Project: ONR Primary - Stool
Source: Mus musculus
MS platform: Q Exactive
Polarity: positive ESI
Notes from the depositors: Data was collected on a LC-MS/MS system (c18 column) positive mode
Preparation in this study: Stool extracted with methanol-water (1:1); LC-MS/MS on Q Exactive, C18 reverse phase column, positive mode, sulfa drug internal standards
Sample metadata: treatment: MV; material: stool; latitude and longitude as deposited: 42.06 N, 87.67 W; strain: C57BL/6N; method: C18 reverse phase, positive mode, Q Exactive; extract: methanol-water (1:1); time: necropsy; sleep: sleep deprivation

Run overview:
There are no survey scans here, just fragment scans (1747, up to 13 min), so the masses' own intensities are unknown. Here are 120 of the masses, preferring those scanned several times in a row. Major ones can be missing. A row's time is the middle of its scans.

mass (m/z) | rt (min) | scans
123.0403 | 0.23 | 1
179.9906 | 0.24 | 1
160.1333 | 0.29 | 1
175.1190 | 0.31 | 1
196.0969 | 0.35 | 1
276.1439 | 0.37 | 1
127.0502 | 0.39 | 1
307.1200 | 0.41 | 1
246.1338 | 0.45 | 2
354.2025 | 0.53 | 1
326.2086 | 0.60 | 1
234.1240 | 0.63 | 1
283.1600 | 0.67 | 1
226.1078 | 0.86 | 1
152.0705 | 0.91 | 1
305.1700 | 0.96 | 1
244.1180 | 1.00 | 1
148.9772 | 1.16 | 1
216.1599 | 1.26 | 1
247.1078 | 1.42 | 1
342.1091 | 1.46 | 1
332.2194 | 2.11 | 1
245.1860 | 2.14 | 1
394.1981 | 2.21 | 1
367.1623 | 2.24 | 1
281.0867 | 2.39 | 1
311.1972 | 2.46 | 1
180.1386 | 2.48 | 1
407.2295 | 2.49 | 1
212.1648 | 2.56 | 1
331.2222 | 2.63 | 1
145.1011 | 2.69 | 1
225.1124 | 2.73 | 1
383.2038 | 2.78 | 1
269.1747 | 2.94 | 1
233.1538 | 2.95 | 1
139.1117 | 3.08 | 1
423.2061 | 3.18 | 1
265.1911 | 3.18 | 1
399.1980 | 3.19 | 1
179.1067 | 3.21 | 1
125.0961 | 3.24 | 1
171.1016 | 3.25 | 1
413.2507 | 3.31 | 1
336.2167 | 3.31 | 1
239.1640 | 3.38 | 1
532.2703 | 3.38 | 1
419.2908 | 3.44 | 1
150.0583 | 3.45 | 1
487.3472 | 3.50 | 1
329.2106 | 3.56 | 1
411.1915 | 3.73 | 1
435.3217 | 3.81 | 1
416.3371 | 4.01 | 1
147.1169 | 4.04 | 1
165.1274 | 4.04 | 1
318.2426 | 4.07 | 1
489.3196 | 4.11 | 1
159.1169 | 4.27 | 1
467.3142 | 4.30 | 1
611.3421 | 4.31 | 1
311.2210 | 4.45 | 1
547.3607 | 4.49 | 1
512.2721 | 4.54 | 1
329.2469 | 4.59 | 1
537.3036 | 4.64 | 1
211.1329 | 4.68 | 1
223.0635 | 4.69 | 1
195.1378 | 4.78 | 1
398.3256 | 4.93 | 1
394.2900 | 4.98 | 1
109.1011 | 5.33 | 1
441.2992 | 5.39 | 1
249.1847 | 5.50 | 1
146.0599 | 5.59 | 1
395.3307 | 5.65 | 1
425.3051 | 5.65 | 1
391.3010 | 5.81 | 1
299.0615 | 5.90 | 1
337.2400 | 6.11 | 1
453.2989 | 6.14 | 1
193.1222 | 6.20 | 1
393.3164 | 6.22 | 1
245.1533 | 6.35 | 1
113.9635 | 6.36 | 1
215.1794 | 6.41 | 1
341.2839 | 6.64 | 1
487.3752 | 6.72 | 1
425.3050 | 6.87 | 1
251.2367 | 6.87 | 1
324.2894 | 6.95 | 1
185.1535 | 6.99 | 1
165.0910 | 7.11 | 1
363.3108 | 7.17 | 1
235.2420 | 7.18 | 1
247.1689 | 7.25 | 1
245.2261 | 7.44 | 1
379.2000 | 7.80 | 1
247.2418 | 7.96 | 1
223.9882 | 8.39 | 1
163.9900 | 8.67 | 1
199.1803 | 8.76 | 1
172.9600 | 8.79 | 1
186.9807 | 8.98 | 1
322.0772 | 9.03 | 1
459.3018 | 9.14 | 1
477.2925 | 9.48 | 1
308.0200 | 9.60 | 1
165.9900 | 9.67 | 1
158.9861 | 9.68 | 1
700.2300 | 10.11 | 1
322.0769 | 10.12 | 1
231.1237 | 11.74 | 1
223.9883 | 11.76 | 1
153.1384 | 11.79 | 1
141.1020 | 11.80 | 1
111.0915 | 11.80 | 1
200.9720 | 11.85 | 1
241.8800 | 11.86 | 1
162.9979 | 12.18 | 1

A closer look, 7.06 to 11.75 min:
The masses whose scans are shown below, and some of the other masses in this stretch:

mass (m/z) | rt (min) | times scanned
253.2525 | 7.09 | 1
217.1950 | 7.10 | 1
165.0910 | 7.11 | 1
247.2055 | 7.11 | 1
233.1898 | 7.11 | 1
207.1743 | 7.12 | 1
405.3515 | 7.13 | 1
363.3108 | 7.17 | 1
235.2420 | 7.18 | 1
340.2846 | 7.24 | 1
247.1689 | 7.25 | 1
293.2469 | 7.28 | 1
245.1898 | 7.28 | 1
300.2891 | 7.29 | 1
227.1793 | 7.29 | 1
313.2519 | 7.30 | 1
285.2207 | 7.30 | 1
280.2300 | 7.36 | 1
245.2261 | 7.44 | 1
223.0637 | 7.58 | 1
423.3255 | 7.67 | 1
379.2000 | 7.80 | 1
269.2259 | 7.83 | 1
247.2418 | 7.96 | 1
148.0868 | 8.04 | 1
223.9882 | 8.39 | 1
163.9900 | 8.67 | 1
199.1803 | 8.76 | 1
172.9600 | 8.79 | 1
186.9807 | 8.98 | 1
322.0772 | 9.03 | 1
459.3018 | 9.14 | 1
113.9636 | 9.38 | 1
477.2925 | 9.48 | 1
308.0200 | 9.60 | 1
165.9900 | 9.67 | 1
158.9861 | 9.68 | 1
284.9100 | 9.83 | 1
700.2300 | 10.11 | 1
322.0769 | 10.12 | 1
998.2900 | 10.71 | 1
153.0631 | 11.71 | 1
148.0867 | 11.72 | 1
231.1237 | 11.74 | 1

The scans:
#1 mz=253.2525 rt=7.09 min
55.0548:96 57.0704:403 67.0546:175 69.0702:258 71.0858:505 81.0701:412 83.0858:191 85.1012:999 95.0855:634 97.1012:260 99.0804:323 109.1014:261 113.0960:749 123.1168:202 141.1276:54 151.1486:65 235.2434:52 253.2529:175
Composition C17H33O+; not identified further.
Peaks: 55.0548 C4H7+; 57.0704 C4H9+; 67.0546 C5H7+; 69.0702 C5H9+; 71.0858 C5H11+; 81.0701 C6H9+; 83.0858 C6H11+; 85.1012 C6H13+; 95.0855 C7H11+; 97.1012 C7H13+; 99.0804 C6H11O+; 109.1014 C8H13+; 113.0960 C7H13O+; 123.1168 C9H15+; 141.1276 C9H17O+; 151.1486 C11H19+; 253.2529 precursor

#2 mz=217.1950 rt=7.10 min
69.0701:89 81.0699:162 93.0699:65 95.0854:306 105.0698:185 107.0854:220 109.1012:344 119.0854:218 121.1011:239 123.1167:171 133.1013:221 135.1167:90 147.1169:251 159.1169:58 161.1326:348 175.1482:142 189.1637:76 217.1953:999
Composition C16H25+; not identified further.
Peaks: 69.0701 C5H9+; 81.0699 C6H9+; 93.0699 C7H9+; 95.0854 C7H11+; 105.0698 C8H9+; 107.0854 C8H11+; 109.1012 C8H13+; 119.0854 C9H11+ loss of C7H14; 121.1011 C9H13+ loss of C7H12; 123.1167 C9H15+ loss of C7H10; 133.1013 C10H13+ loss of C6H12; 135.1167 C10H15+ loss of C6H10; 147.1169 C11H15+ loss of C5H10; 159.1169 C12H15+ loss of C4H10; 161.1326 C12H17+ loss of C4H8; 175.1482 C13H19+ loss of C3H6; 189.1637 C14H21+ loss of C2H4; 217.1953 precursor

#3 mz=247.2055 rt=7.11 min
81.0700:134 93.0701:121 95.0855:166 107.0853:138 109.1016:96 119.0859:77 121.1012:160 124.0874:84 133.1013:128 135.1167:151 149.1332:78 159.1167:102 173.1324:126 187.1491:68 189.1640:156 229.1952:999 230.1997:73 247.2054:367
Composition C17H27O+; not identified further.
Possible structures for C17H26O [M+H]+ (probability): 0.13 CC(=O)CC1(C)C2CC3(CC=C2C)C(C)CCC13; 0.03 CCC=CCC=CCC=CCC=CCCC(C)=O (in silico); 0.84 other
Peaks: 81.0700 C6H9+; 93.0701 C7H9+; 95.0855 C7H11+; 107.0853 C8H11+; 109.1016 C8H13+; 119.0859 C9H11+; 121.1012 C9H13+; 133.1013 C10H13+; 135.1167 C10H15+; 149.1332 C11H17+ loss of C6H10O; 159.1167 C12H15+ loss of C5H12O; 173.1324 C13H17+ loss of C4H10O; 187.1491 C14H19+ loss of C3H8O; 189.1640 C14H21+ loss of C3H6O; 229.1952 C17H25+ loss of H2O; 247.2054 precursor

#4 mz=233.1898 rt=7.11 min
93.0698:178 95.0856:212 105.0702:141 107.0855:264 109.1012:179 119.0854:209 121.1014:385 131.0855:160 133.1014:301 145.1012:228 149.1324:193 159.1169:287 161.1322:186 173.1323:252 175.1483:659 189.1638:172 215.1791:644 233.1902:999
Composition C16H25O+; not identified further.
Peaks: 93.0698 C7H9+; 95.0856 C7H11+; 105.0702 C8H9+; 107.0855 C8H11+; 109.1012 C8H13+; 119.0854 C9H11+; 121.1014 C9H13+; 131.0855 C10H11+; 133.1014 C10H13+; 145.1012 C11H13+ loss of C5H12O; 149.1324 C11H17+ loss of C5H8O; 159.1169 C12H15+ loss of C4H10O; 161.1322 C12H17+ loss of C4H8O; 173.1323 C13H17+ loss of C3H8O; 175.1483 C13H19+ loss of C3H6O; 189.1638 C14H21+ loss of C2H4O; 215.1791 C16H23+ loss of H2O; 233.1902 precursor

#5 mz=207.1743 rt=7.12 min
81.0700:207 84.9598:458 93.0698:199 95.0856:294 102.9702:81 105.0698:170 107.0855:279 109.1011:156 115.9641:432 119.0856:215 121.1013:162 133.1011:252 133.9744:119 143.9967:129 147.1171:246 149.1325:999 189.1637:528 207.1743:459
Composition C14H23O+; not identified further.
Peaks: 81.0700 C6H9+; 93.0698 C7H9+; 95.0856 C7H11+; 105.0698 C8H9+; 107.0855 C8H11+; 109.1011 C8H13+ loss of C6H10O; 119.0856 C9H11+ loss of C5H12O; 121.1013 C9H13+ loss of C5H10O; 133.1011 C10H13+ loss of C4H10O; 147.1171 C11H15+ loss of C3H8O; 149.1325 C11H17+ loss of C3H6O; 189.1637 C14H21+ loss of H2O; 207.1743 precursor

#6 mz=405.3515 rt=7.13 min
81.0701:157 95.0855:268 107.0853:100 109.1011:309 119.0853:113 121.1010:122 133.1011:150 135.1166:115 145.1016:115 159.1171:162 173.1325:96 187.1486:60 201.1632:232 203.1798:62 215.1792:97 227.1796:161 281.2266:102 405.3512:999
Composition C30H45+; not identified further.
Peaks: 81.0701 C6H9+; 95.0855 C7H11+; 107.0853 C8H11+; 109.1011 C8H13+; 119.0853 C9H11+; 121.1010 C9H13+; 133.1011 C10H13+; 135.1166 C10H15+; 145.1016 C11H13+; 159.1171 C12H15+; 173.1325 C13H17+; 187.1486 C14H19+; 201.1632 C15H21+; 203.1798 C15H23+; 215.1792 C16H23+; 227.1796 C17H23+; 281.2266 C21H29+; 405.3512 precursor

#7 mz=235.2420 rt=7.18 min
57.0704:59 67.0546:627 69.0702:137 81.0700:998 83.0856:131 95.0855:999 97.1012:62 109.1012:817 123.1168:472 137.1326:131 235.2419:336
Composition C17H31+; not identified further.
Possible structures (probability): 0.09 heptadeca-8,10-dien-7-ol, CCCCCCC=CC=CC(O)CCCCCC as [M+H-H2O]+; 0.09 heptadeca-9,11-dien-8-ol, CCCCCC=CC=CC(O)CCCCCCC as [M+H-H2O]+; 0.09 heptadeca-7,9-dien-6-ol, CCCCCCCC=CC=CC(O)CCCCC as [M+H-H2O]+; 0.08 3Z,6Z,9Z-Heptadecatriene, CCC=CCC=CCC=CCCCCCCC as [M+H]+; 0.65 other
Peaks: 57.0704 C4H9+; 67.0546 C5H7+; 69.0702 C5H9+; 81.0700 C6H9+; 83.0856 C6H11+; 95.0855 C7H11+; 97.1012 C7H13+; 109.1012 C8H13+; 123.1168 C9H15+; 137.1326 C10H17+ loss of C7H14; 235.2419 precursor

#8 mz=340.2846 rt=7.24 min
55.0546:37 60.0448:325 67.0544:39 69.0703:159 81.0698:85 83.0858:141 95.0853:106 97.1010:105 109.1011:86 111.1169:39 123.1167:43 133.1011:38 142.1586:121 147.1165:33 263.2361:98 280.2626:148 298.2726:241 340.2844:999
Composition C20H38NO3+; not identified further.
Peaks: 55.0546 C4H7+; 60.0448 C2H6NO+; 67.0544 C5H7+; 69.0703 C5H9+; 81.0698 C6H9+; 83.0858 C6H11+; 95.0853 C7H11+; 97.1010 C7H13+; 109.1011 C8H13+; 111.1169 C8H15+; 123.1167 C9H15+; 133.1011 C10H13+; 142.1586 C9H20N+; 147.1165 C11H15+; 263.2361 C18H31O+ loss of C2H7NO2; 280.2626 C18H34NO+ loss of C2H4O2; 340.2844 precursor

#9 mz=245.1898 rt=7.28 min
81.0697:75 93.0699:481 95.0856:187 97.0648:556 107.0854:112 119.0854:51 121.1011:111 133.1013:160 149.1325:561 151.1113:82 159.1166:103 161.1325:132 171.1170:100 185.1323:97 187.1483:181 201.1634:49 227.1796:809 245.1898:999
Composition C17H25O+; not identified further.
Peaks: 81.0697 C6H9+; 93.0699 C7H9+; 95.0856 C7H11+; 97.0648 C6H9O+; 107.0854 C8H11+; 119.0854 C9H11+; 121.1011 C9H13+; 133.1013 C10H13+; 149.1325 C11H17+ loss of C6H8O; 151.1113 C10H15O+ loss of C7H10; 159.1166 C12H15+ loss of C5H10O; 161.1325 C12H17+ loss of C5H8O; 171.1170 C13H15+ loss of C4H10O; 185.1323 C14H17+ loss of C3H8O; 187.1483 C14H19+ loss of C3H6O; 201.1634 C15H21+ loss of C2H4O; 227.1796 C17H23+ loss of H2O; 245.1898 precursor

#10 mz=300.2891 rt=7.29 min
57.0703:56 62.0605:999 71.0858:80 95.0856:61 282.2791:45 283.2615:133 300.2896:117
Neutral formula C18H37NO2 ([M+H]+); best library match Palmitoylethanolamide, SMILES C(CCCCCCCCCCC)CCCC(=O)NCCO. In shorthand, NAE 16:0. The spectrum does not place double bonds or branches. (Organic acids and derivatives > Carboximidic acids and derivatives).
Peaks: 57.0703 C4H9+; 62.0605 C2H8NO+; 71.0858 C5H11+; 95.0856 C7H11+; 282.2791 C18H36NO+ loss of H2O; 300.2896 precursor

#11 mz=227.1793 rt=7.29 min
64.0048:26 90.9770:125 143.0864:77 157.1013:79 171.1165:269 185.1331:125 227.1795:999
Composition C17H23+; not identified further.
Peaks: 143.0864 C11H11+ loss of C6H12; 157.1013 C12H13+ loss of C5H10; 171.1165 C13H15+ loss of C4H8; 185.1331 C14H17+ loss of C3H6; 227.1795 precursor

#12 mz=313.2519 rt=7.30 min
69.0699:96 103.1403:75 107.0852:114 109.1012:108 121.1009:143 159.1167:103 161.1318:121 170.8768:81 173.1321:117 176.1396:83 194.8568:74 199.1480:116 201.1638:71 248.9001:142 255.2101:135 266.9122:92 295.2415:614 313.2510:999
Composition C22H33O+; not identified further.
Peaks: 69.0699 C5H9+; 107.0852 C8H11+; 109.1012 C8H13+; 121.1009 C9H13+; 159.1167 C12H15+; 161.1318 C12H17+; 173.1321 C13H17+; 199.1480 C15H19+; 201.1638 C15H21+; 255.2101 C19H27+ loss of C3H6O; 295.2415 C22H31+ loss of H2O; 313.2510 precursor

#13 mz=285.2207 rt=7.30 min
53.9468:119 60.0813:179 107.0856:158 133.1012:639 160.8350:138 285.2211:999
Composition C20H29O+; not identified further.
Possible structures for C20H28O [M+H]+ (probability): 0.09 C=C(C)CCC=CCC(=O)C=CCCC=CC1C=CCC1; 0.06 C=CC(C)=CC=CC(C)=CC=C1C(C)=CC(O)CC1(C)C; 0.05 CC(C)c1ccc(CC2(O)CC3CC2C2CCCC32)cc1; 0.80 other
Peaks: 107.0856 C8H11+; 133.1012 C10H13+; 285.2211 precursor

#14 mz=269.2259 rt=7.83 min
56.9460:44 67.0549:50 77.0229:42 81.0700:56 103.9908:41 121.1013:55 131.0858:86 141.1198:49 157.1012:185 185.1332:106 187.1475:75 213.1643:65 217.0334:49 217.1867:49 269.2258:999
Composition C20H29+; not identified further.
Peaks: 67.0549 C5H7+; 81.0700 C6H9+; 121.1013 C9H13+; 131.0858 C10H11+; 157.1012 C12H13+; 185.1332 C14H17+ loss of C6H12; 187.1475 C14H19+ loss of C6H10; 213.1643 C16H21+ loss of C4H8; 269.2258 precursor

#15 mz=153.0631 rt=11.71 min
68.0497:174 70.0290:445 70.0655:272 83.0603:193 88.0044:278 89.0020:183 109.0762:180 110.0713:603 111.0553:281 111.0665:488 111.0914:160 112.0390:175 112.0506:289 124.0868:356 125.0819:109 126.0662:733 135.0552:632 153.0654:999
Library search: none. Formula: undetermined. By mass alone: 112.0506 C4H6N3O+, 111.0665 C4H7N4+, 111.0553 C5H7N2O+, 83.0603 C4H7N2+, 70.0655 C4H8N+, 70.0290 C3H4NO+, 68.0497 C4H6N+.

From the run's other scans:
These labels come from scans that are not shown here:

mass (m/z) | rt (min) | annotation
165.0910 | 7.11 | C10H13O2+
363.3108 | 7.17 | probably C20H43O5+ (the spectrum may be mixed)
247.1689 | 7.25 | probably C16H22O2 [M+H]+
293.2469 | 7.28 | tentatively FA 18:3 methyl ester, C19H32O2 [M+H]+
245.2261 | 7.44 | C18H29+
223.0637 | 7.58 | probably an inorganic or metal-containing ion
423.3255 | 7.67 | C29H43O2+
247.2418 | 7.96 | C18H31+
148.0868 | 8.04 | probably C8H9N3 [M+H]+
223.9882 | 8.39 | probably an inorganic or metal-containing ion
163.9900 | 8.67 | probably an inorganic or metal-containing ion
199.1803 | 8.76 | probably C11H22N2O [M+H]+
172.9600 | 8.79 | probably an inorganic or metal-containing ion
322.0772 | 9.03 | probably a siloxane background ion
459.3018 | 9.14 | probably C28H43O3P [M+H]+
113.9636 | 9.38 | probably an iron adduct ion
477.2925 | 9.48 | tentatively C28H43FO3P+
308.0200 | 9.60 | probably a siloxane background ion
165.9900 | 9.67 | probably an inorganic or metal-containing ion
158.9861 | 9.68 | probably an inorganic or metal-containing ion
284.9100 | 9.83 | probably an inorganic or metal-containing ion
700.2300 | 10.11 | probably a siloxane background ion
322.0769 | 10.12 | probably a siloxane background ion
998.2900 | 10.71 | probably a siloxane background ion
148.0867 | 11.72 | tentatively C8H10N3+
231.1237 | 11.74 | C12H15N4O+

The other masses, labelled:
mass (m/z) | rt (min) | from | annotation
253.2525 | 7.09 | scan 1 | C17H33O+
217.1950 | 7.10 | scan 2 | C16H25+
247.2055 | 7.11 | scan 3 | C17H27O+
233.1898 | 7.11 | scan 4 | C16H25O+
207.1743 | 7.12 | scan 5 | C14H23O+
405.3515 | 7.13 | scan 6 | C30H45+
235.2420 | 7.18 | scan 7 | C17H31+
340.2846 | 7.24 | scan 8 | C20H38NO3+
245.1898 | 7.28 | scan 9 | C17H25O+
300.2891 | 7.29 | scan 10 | putatively Palmitoylethanolamide or an isomer, C18H37NO2 [M+H]+
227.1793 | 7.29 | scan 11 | C17H23+
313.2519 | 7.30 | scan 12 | C22H33O+
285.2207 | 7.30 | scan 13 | C20H29O+
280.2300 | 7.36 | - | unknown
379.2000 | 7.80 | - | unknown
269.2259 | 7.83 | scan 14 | C20H29+
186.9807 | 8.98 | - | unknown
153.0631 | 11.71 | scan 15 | unknown